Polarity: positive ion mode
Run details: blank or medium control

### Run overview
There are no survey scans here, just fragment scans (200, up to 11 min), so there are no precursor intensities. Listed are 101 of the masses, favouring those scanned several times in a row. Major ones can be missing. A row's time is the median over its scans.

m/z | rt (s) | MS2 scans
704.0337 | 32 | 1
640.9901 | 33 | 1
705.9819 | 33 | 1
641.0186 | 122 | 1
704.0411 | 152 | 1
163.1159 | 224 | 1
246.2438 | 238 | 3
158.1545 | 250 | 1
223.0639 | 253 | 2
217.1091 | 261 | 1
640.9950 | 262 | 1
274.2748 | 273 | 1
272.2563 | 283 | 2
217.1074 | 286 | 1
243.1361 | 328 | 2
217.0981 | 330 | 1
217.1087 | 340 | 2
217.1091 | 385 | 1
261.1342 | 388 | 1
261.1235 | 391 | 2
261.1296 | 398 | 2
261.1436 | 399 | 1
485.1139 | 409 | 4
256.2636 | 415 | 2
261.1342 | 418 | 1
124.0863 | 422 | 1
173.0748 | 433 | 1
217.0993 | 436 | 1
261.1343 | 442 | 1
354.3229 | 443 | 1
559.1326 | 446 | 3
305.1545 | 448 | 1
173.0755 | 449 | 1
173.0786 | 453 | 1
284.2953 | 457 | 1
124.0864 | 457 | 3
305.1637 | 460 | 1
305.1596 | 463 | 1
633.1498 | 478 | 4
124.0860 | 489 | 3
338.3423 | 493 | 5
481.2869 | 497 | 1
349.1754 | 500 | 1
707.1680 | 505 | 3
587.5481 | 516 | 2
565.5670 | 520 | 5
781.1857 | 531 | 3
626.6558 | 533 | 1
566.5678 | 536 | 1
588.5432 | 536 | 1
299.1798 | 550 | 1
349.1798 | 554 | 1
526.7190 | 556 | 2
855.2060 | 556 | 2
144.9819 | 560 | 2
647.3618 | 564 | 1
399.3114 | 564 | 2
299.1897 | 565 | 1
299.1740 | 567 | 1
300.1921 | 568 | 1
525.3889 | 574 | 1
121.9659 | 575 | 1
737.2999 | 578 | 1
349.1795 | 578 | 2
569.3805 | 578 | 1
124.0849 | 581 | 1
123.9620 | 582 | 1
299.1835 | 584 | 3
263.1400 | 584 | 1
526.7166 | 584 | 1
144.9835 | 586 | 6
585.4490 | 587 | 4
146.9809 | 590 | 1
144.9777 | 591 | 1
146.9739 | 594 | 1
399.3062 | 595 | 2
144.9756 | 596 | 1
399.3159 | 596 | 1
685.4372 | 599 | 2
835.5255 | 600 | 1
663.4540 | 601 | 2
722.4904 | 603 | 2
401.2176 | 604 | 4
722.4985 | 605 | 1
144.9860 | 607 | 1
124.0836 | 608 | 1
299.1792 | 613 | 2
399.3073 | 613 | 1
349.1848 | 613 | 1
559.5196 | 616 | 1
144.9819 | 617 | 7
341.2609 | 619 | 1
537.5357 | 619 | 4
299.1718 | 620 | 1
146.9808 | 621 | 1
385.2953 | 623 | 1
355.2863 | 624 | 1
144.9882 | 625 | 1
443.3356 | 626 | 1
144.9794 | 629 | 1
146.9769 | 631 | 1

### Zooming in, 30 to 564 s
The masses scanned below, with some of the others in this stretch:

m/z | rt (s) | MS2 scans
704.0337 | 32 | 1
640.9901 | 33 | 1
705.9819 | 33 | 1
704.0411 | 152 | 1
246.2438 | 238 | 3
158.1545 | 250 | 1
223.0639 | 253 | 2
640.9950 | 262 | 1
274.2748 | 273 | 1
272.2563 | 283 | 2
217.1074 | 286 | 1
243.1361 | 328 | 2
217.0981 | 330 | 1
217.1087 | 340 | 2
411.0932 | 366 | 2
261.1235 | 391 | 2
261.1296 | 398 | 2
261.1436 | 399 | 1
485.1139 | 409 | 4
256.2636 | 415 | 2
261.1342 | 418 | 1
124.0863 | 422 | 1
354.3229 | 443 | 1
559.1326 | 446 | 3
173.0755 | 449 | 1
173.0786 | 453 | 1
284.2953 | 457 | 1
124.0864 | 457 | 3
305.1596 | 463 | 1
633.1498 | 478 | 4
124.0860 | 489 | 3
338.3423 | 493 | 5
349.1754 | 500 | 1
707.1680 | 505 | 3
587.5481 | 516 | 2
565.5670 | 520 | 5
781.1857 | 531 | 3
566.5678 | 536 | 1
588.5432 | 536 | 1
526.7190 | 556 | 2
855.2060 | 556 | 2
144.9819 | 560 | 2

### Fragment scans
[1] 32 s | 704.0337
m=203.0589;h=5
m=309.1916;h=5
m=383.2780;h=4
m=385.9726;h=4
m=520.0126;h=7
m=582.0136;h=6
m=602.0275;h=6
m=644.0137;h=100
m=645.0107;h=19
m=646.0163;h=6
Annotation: Level 4: C18H20F3N3O21S | [M+H]+.

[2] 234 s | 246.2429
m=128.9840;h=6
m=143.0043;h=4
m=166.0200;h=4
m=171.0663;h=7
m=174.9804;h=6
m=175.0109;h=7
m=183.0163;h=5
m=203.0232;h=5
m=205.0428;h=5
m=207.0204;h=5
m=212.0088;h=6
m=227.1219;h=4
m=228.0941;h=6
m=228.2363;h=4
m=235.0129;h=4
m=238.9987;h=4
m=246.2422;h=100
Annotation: Ion formula C14H32NO2+; adduct and structure open. A better scan would help confirm this.

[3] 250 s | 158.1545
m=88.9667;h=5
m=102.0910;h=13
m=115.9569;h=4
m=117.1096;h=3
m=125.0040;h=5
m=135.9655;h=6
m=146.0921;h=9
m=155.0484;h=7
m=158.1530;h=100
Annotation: Ion formula C9H20NO+; adduct and structure open. A better scan would help confirm this.

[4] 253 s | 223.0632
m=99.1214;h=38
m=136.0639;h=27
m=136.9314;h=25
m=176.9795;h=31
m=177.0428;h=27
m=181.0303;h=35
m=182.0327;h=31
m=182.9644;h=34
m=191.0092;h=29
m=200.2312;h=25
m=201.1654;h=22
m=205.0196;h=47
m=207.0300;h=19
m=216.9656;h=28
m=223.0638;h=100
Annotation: Likely siloxane background ion. A better scan would help confirm this.

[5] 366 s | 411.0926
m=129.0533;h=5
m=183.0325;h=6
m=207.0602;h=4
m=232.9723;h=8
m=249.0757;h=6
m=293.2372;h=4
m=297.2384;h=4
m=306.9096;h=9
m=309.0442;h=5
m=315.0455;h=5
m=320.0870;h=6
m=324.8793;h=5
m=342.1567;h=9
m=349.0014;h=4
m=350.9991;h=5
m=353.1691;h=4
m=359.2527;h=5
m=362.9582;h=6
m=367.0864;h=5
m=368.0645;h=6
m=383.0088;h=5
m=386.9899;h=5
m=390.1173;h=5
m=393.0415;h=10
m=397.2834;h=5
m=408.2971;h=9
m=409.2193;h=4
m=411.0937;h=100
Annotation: Ion formula probably C20H15F3N2NaO3+. This ion alone may not settle the call.

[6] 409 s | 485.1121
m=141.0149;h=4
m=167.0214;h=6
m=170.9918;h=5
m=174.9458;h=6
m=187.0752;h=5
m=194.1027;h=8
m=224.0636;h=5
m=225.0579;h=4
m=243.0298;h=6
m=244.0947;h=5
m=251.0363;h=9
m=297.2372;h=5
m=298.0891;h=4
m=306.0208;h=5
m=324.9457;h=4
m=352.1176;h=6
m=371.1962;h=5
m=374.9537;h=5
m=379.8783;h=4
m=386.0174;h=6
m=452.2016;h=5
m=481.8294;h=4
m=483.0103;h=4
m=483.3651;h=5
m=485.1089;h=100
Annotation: Ion formula C23H21F3N2NaO3S+; adduct and structure open. This ion alone may not settle the call.

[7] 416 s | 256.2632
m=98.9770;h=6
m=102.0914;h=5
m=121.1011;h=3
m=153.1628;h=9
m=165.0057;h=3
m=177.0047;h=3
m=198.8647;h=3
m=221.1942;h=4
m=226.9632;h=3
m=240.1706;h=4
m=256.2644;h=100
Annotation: Fragment formulas: 153.1628 C11H21+, 102.0914 C5H12NO+. Ion formula probably C16H34NO+.

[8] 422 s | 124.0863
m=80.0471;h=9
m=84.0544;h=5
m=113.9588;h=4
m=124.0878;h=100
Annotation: Ion formula probably C6H10N3+. A better scan would help confirm this.

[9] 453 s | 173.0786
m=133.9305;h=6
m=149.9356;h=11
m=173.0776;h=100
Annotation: Likely inorganic or metal-containing ion. A better scan would help confirm this.

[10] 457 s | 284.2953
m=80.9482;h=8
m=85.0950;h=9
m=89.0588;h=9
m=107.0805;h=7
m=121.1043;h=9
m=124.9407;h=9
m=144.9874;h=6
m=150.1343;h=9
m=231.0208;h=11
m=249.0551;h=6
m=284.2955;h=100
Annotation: Ion formula probably C18H38NO+.

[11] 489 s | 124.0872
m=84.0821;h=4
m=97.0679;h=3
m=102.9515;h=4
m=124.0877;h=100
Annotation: Ion formula C6H10N3+; adduct and structure open. A better scan would help confirm this.

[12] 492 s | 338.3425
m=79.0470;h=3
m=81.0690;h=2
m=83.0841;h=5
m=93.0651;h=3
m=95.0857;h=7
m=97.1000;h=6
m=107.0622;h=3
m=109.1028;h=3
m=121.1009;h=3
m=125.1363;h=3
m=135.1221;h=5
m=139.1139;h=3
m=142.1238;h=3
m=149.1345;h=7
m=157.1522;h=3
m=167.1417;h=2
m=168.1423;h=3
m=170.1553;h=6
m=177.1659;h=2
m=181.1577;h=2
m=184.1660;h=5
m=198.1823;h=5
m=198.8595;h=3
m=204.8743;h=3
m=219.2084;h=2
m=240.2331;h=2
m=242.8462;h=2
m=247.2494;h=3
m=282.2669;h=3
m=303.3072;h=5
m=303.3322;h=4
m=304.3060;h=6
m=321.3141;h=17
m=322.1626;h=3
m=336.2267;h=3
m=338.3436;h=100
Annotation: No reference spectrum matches. Formula: undetermined.

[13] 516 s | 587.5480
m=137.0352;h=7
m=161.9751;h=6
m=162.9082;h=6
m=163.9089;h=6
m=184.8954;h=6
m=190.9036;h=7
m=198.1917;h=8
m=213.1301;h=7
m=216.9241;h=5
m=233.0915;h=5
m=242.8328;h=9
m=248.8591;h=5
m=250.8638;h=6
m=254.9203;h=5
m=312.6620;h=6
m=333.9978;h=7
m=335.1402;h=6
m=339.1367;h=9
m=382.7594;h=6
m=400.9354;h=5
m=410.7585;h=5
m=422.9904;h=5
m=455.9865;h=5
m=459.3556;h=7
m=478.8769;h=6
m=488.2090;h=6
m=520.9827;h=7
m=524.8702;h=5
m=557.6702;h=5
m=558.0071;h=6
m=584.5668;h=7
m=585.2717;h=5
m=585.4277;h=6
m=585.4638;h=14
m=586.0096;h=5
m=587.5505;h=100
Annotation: Ion formula probably C36H72N2NaO2+. This ion alone may not settle the call.

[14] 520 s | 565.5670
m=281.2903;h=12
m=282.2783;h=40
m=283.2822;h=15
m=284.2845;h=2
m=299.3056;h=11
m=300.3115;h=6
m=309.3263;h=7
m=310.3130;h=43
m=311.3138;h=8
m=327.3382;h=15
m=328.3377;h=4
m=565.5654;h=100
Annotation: Ion formula C36H73N2O2+; adduct and structure open. A better scan would help confirm this.

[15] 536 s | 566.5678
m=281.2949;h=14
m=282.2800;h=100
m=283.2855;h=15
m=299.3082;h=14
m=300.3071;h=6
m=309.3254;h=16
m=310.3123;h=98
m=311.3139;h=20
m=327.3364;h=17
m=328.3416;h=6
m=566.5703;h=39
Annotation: [M+H]+ of C36H72N2O2; a weak lead is N-[2-(hexadecanoylamino)ethyl]octadecanamide, CCCCCCCCCCCCCCCCCC(=O)NCCNC(=O)CCCCCCCCCCCCCCC or something close to it. What was isolated is the M+1 isotope of that ion.

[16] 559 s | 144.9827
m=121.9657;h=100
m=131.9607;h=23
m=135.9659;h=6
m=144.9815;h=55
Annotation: Likely inorganic or metal-containing ion.

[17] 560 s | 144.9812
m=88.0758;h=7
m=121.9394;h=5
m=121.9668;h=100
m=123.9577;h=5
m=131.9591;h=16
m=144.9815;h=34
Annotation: Likely inorganic or metal-containing ion.

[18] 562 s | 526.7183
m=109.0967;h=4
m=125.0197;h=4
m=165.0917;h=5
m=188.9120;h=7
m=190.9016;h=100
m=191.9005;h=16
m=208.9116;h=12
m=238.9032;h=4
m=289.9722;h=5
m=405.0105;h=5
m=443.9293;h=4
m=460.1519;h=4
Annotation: Likely inorganic or metal-containing ion.

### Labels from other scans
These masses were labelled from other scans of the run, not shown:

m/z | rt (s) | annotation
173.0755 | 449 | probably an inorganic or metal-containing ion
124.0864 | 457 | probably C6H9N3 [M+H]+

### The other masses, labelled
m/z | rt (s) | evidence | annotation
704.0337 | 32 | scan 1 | probably C18H20F3N3O21S [M+H]+
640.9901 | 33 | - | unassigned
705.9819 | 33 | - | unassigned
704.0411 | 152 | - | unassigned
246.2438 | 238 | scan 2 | probably C14H32NO2+
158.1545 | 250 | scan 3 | probably C9H20NO+
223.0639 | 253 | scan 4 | probably a siloxane background ion
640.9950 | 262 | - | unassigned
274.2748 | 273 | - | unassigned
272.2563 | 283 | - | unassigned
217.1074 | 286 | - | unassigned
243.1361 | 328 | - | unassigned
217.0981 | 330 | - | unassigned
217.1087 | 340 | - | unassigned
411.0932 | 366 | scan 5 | tentatively C20H15F3N2NaO3+
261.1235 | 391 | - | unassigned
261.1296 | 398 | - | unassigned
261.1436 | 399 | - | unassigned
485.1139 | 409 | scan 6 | probably C23H21F3N2NaO3S+
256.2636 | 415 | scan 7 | tentatively C16H34NO+
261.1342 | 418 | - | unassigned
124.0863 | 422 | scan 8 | tentatively C6H10N3+
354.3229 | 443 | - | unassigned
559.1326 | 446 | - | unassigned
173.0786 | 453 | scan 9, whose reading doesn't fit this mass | unassigned
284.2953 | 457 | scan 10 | tentatively C18H38NO+
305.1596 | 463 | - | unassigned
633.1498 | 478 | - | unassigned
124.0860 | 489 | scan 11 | probably C6H10N3+
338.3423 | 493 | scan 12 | unassigned
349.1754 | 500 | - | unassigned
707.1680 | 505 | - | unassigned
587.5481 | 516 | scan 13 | tentatively C36H72N2NaO2+
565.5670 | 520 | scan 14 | probably C36H73N2O2+
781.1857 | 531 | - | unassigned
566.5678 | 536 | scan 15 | perhaps an isotope peak of C36H73N2O2+
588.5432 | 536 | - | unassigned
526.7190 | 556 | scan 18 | probably an inorganic or metal-containing ion
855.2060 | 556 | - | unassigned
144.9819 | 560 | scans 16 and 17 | probably an inorganic or metal-containing ion